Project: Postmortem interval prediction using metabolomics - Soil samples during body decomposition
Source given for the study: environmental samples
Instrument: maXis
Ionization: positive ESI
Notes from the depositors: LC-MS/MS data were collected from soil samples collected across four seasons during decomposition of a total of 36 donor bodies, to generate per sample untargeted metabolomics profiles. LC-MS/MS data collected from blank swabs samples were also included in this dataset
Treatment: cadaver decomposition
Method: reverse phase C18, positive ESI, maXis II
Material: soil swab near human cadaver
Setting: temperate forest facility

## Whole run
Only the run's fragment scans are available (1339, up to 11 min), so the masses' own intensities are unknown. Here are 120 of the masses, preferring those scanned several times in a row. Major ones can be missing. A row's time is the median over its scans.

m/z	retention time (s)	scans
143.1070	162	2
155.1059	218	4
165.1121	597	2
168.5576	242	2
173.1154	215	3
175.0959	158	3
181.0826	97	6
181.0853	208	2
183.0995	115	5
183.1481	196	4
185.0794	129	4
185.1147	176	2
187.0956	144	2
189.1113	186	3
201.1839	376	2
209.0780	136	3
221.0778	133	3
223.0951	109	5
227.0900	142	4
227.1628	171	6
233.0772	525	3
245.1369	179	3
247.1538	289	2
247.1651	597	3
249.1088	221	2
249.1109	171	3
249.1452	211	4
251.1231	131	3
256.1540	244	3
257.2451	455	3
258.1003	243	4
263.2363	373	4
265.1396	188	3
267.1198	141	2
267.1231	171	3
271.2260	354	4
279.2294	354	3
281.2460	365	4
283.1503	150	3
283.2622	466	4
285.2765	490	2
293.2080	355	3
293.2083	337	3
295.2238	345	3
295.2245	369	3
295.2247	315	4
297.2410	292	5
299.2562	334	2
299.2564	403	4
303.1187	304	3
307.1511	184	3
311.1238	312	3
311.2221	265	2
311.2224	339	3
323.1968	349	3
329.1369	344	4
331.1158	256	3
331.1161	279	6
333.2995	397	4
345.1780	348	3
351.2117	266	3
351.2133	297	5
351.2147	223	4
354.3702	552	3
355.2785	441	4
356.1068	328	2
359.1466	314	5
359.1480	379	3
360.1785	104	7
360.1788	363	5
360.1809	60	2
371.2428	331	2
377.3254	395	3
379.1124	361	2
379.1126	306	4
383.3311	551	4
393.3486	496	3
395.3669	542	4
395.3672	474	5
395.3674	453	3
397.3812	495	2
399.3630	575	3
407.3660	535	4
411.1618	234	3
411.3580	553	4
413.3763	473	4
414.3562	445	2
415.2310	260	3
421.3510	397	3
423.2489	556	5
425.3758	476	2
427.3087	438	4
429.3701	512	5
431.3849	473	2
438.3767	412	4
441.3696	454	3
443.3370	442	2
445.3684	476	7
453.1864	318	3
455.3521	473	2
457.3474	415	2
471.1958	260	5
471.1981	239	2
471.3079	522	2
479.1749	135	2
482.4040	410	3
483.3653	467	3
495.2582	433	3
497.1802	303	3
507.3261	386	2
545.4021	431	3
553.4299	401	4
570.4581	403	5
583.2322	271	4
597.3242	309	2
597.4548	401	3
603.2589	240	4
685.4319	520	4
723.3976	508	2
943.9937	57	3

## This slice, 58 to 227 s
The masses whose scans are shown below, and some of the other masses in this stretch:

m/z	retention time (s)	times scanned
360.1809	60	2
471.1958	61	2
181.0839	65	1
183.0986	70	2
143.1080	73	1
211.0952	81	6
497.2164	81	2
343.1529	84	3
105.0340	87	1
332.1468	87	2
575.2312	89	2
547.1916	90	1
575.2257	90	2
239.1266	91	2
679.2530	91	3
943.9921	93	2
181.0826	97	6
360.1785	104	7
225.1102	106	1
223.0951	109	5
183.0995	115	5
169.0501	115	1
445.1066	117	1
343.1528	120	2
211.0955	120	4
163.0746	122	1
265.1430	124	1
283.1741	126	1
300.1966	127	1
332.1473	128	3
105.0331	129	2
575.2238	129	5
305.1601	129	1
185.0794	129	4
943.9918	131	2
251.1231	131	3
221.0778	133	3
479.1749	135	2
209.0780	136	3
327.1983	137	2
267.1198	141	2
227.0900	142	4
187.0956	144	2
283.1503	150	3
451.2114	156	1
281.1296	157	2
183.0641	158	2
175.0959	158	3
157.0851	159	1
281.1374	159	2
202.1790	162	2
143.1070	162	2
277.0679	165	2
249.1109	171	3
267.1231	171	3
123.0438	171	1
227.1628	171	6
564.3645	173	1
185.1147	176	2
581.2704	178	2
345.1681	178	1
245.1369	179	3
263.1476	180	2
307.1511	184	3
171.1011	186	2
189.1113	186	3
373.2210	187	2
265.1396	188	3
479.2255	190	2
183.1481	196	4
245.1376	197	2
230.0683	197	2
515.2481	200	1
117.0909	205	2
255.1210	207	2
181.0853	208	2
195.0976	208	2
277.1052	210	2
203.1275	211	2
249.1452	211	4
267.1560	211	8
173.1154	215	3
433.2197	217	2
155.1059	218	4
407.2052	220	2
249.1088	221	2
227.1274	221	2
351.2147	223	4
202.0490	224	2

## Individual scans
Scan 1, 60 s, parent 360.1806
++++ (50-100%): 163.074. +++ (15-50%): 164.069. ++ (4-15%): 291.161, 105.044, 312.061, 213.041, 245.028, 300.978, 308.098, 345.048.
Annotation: Composition C20H26NO5+; not identified further. A better scan would help confirm this.

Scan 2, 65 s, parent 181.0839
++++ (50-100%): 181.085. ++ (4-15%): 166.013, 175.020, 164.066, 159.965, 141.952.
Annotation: Ion formula probably C10H13O3+. A better scan would help confirm this.

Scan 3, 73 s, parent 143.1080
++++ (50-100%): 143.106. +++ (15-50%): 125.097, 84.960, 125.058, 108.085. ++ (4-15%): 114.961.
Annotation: Precursor loses H2O to 125.097. Ion formula probably C8H15O2+. A better scan would help confirm this.

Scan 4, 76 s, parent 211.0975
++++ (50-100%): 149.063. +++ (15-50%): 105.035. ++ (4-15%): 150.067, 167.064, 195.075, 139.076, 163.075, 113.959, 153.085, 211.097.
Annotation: Composition C11H15O4+; not identified further. A better scan would help confirm this. Some main peaks are unassigned, so the spectrum may be mixed.

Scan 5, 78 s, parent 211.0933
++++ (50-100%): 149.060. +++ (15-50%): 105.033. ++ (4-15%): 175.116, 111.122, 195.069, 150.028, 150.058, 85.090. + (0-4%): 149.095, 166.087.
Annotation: [M+H]+ of C11H14O4, probably 2-(2-Hydroxyethoxy)ethyl benzoate, O=C(OCCOCCO)c1ccccc1. Likely class: Benzene and substituted derivatives. A better scan would help confirm this.
Ranked candidates for C11H14O4 [M+H]+:
0.75 2-(2-Hydroxyethoxy)ethyl benzoate, O=C(OCCOCCO)c1ccccc1
0.25 something else

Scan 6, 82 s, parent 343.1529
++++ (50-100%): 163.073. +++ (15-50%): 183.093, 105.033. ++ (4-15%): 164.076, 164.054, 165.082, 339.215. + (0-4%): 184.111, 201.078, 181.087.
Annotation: Composition C20H23O5+; not identified further. A better scan would help confirm this. Some main peaks are unassigned, so the spectrum may be mixed.

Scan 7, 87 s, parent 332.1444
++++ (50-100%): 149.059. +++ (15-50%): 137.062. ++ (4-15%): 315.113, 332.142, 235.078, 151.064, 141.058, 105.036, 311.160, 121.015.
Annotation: C18H22NO5+; most likely C18H18O5 as [M+NH4]+. No structure assigned. A better scan would help confirm this.
Ranked candidates for C18H18O5 [M+NH4]+:
0.43 Diethylene glycol dibenzoate, O=C(OCCOCCOC(=O)c1ccccc1)c1ccccc1
0.57 something else

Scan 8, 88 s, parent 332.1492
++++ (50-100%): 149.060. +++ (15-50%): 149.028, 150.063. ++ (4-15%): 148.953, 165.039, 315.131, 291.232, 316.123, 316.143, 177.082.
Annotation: Composition C18H22NO5+; not identified further. A better scan would help confirm this. Some main peaks are unassigned, so the spectrum may be mixed.

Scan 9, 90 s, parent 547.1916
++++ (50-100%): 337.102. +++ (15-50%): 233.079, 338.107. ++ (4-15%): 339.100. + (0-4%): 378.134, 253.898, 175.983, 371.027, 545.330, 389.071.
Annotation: Ranked ion formulas (unconfirmed): C26H31N2O11+, score 0.10.

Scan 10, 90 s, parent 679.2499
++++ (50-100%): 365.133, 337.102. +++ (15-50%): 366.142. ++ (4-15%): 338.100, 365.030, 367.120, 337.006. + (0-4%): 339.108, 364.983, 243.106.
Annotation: Ranked ion formulas (unconfirmed): C33H44O13P+, score 0.15.

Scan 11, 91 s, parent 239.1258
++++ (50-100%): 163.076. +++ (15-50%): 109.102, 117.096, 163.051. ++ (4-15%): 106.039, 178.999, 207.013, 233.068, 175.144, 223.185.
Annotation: C13H19O4+; most likely C13H18O4 as [M+H]+. No structure assigned. Likely class: Benzene and substituted derivatives. A better scan would help confirm this.

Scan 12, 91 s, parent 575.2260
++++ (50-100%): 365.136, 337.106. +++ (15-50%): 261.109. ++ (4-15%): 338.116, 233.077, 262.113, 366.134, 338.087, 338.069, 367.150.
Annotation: C31H36NaO9+; most likely C31H36O9 as [M+Na]+. No structure assigned. A better scan would help confirm this.

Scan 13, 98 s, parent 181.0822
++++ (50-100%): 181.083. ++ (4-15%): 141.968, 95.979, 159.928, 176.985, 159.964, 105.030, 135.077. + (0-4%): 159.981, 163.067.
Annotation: Precursor loses CH2O2 to 135.077. Composition C8H14NaO3+; not identified further. Another ion of the same compound would help confirm this.

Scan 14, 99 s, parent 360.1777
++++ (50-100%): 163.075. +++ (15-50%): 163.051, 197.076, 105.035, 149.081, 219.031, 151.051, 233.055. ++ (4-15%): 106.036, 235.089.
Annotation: Tentatively Di(propylene glycol) dibenzoate, CC(COCC(C)OC(=O)c1ccccc1)OC(=O)c1ccccc1 (C20H22O5, [M+NH4]+). A better scan would help confirm this.
Ranked candidates for C20H22O5 [M+NH4]+:
0.56 Di(propylene glycol) dibenzoate, CC(COCC(C)OC(=O)c1ccccc1)OC(=O)c1ccccc1
0.10 2-(2-benzoyloxypropoxy)propyl benzoate, CC(COC(=O)c1ccccc1)OCC(C)OC(=O)c1ccccc1
0.05 2-(1-benzoyloxypropan-2-yloxy)propyl benzoate, CC(COC(=O)c1ccccc1)OC(C)COC(=O)c1ccccc1
0.04 3-(3-benzoyloxypropoxy)propyl benzoate, O=C(OCCCOCCCOC(=O)c1ccccc1)c1ccccc1
0.25 something else

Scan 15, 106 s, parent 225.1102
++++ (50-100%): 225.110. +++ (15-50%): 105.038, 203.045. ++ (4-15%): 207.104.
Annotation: Ion formula probably C10H18NaO4+. A better scan would help confirm this.

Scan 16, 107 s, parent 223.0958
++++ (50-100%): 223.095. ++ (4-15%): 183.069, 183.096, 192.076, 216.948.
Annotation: Ion formula probably C10H16NaO4+. A better scan would help confirm this.

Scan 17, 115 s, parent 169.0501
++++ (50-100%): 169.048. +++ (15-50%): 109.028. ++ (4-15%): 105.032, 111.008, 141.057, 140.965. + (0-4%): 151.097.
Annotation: Precursor loses C2H4O2 to 109.028. Fragment formulas: 109.028 C6H5O2+, 105.032 C7H5O+. Ion formula probably C8H9O4+.
Ranked candidates for C8H8O4 [M+H]+:
0.11 3-(2,5-dioxocyclopent-3-en-1-yl)propanoic acid, O=C(O)CCC1C(=O)C=CC1=O
0.89 something else

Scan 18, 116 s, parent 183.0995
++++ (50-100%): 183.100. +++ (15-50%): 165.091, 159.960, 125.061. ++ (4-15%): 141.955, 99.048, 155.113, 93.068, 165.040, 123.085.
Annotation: Fragment formulas: 165.091 C10H13O2+, 125.061 C7H9O2+, 93.068 C7H9+. Ion formula probably C10H15O3+.

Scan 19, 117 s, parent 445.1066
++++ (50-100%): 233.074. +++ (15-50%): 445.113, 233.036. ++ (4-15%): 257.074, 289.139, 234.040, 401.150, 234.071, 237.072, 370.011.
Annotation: Ion formula probably C20H22NaO10+. Another ion of the same compound would help confirm this.

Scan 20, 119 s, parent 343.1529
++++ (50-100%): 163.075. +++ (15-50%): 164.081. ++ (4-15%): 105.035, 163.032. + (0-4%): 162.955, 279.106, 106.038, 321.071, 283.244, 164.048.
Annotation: Likely Di(propylene glycol) dibenzoate, CC(COCC(C)OC(=O)c1ccccc1)OC(=O)c1ccccc1 or a close isomer (C20H22O5, [M+H]+). Likely class: Benzene and substituted derivatives. A better scan would help confirm this.
Ranked candidates for C20H22O5 [M+H]+:
0.39 Di(propylene glycol) dibenzoate, CC(COCC(C)OC(=O)c1ccccc1)OC(=O)c1ccccc1
0.09 2-(2-benzoyloxypropoxy)propyl benzoate, CC(COC(=O)c1ccccc1)OCC(C)OC(=O)c1ccccc1
0.08 3-(3-benzoyloxypropoxy)propyl benzoate, O=C(OCCCOCCCOC(=O)c1ccccc1)c1ccccc1
0.07 2-(1-benzoyloxypropan-2-yloxy)propyl benzoate, CC(COC(=O)c1ccccc1)OC(C)COC(=O)c1ccccc1
0.37 something else

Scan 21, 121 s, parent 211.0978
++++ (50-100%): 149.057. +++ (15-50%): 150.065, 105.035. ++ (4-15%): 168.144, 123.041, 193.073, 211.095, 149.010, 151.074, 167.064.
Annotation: Ion formula probably C11H15O4+. A better scan would help confirm this. Some main peaks are unassigned, so the spectrum may be mixed.

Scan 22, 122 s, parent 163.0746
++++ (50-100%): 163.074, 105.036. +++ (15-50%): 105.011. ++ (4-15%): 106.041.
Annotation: Composition C10H11O2+; not identified further. A better scan would help confirm this.

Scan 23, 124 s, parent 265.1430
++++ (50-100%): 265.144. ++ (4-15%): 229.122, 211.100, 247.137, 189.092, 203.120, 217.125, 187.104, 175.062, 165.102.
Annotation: Precursor loses 2 H2O to 229.122. Peaks explained: 229.122 C15H17O2+, 217.125 C14H17O2+, 189.092 C12H13O2+. Ion formula probably C15H21O4+.

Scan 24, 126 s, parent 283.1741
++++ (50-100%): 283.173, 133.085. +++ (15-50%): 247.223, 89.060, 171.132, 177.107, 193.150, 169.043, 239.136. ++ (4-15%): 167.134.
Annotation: Composition C12H27O7+; not identified further. A better scan would help confirm this.

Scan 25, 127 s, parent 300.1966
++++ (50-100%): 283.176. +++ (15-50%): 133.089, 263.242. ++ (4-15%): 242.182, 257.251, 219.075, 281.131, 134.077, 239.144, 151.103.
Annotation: Ion formula probably C19H26NO2+. A better scan would help confirm this. Some main peaks are unassigned, so the spectrum may be mixed.

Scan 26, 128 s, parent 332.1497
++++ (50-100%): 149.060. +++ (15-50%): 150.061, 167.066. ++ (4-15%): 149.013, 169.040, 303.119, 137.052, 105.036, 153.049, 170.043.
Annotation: Composition C18H22NO5+; not identified further. A better scan would help confirm this.

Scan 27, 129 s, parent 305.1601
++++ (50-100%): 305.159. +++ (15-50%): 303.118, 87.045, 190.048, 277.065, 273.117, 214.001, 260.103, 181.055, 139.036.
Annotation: Precursor loses C2H7N to 260.103. Small ions: 87.045 C4H7O2+.

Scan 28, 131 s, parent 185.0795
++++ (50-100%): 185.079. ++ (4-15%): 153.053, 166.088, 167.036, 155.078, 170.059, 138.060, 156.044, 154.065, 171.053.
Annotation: Precursor loses CH4O to 153.053. Composition C9H13O4+; not identified further. A better scan would help confirm this.

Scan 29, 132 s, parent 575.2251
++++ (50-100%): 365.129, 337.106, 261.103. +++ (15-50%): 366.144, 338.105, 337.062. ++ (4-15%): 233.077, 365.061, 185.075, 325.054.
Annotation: Ion formula probably C31H36NaO9+. A better scan would help confirm this. Some main peaks are unassigned, so the spectrum may be mixed.

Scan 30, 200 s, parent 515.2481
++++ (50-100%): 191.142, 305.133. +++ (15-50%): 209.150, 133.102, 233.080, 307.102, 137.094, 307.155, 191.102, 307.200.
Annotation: Precursor loses C12H20O10 to 191.142. Ion formula probably C25H39O11+. A better scan would help confirm this.

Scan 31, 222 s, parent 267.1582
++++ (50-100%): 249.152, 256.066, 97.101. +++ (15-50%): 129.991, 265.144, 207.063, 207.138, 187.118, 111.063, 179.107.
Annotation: Precursor loses C2H4O2 to 207.138. Small ions: 97.101 C7H13+.

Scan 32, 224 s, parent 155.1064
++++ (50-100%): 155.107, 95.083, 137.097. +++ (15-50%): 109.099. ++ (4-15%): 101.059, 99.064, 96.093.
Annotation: Precursor loses H2O to 137.097. Assigned product ions: 137.097 C9H13O+, 109.099 C8H13+, 101.059 C5H9O2+. C9H15O2+; most likely C9H14O2 as [M+H]+. No structure assigned.

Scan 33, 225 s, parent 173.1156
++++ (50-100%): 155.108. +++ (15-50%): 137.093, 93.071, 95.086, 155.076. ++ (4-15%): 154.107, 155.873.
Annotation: Fragment formulas: 155.108 C9H15O2+, 95.086 C7H11+, 93.071 C7H9+. C9H17O3+; most likely C9H16O3 as [M+H]+. No structure assigned.

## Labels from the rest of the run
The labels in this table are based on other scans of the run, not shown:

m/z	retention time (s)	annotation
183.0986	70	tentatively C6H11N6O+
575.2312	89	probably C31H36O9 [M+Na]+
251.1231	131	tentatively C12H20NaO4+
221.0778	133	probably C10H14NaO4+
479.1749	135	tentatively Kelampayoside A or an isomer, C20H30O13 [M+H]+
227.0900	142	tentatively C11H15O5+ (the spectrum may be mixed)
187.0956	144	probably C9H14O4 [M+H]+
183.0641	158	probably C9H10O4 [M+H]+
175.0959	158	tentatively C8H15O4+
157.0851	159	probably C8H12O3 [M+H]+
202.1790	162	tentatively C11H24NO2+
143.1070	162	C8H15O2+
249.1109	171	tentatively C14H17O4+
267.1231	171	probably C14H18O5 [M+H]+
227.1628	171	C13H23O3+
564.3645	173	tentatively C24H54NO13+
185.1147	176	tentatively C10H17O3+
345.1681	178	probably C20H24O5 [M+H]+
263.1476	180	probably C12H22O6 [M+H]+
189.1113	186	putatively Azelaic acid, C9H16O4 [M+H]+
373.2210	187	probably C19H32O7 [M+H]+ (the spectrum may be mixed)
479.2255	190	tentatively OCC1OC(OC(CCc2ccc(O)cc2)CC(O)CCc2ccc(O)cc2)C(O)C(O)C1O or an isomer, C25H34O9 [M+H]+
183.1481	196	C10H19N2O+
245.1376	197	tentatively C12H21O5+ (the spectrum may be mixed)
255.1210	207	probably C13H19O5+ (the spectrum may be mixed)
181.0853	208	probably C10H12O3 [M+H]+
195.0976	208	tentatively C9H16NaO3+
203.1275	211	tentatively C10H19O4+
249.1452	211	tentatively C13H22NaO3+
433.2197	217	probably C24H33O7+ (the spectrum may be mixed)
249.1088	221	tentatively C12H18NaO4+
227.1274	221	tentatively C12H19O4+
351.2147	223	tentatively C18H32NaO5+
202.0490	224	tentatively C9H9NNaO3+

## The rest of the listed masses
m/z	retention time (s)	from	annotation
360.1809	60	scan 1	probably C20H26NO5+
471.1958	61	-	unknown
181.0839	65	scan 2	tentatively C10H13O3+
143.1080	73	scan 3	tentatively C8H15O2+
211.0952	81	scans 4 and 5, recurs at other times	likely 2-(2-Hydroxyethoxy)ethyl benzoate, C11H14O4 [M+H]+, usually a lab contaminant (perhaps background, or a peak's tail)
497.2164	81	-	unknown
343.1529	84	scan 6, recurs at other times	probably C20H23O5+ (the spectrum may be mixed) (perhaps background, or a peak's tail)
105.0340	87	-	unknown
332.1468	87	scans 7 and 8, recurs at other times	probably C18H18O5 [M+NH4]+ (perhaps background, or a peak's tail)
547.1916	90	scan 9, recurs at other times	unknown (perhaps background, or a peak's tail)
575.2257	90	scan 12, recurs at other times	probably C31H36O9 [M+Na]+ (perhaps background, or a peak's tail)
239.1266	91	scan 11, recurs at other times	probably C13H18O4 [M+H]+ (perhaps background, or a peak's tail)
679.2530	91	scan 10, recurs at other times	unknown (perhaps background, or a peak's tail)
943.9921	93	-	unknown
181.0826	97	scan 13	probably C8H14NaO3+
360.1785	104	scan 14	tentatively Di(propylene glycol) dibenzoate, C20H22O5 [M+NH4]+, usually a lab contaminant
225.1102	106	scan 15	tentatively C10H18NaO4+
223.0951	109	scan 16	tentatively C10H16NaO4+
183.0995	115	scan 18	tentatively C10H15O3+
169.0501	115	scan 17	tentatively C8H9O4+
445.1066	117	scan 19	tentatively C20H22NaO10+
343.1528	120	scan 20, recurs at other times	likely Di(propylene glycol) dibenzoate or an isomer, C20H22O5 [M+H]+, usually a lab contaminant (perhaps background, or a peak's tail)
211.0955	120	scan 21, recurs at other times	tentatively C11H15O4+ (the spectrum may be mixed) (perhaps background, or a peak's tail)
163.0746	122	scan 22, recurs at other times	probably C10H11O2+ (perhaps background, or a peak's tail)
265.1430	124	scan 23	tentatively C15H21O4+
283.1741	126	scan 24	probably C12H27O7+, in a PEG-type series, so probably a contaminant
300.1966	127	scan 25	tentatively C19H26NO2+ (the spectrum may be mixed)
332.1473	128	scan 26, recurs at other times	probably C18H22NO5+ (perhaps background, or a peak's tail)
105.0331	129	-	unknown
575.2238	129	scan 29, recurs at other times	tentatively C31H36NaO9+ (the spectrum may be mixed) (perhaps background, or a peak's tail)
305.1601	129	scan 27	unknown
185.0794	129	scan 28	probably C9H13O4+
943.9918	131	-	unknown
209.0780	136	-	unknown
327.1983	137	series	likely an ethoxylated polymer, one of a series with steps of C2H4O
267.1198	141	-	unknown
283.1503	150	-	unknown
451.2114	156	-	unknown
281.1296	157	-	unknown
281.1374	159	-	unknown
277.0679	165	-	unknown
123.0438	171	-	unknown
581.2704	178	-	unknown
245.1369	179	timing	probably [M+H-H2O]+ of the molecule that gives 263.1476 (C12H22O6)
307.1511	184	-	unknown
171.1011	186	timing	probably [M+H-H2O]+ of the molecule that gives 189.1113 (putatively Azelaic acid)
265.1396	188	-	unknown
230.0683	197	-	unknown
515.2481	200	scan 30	tentatively C25H39O11+
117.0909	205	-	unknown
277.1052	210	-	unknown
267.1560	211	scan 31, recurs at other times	unknown (perhaps background, or a peak's tail)
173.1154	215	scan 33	probably C9H16O3 [M+H]+
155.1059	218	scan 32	probably C9H14O2 [M+H]+
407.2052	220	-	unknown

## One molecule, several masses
- At 180 s, 2 masses probably come from one molecule, C12H22O6: 263.1476 [M+H]+ and 245.1369 [M+H-H2O]+.
- At 186 s, 2 masses probably come from one molecule, putatively Azelaic acid (C9H16O4): 189.1113 [M+H]+ and 171.1011 [M+H-H2O]+.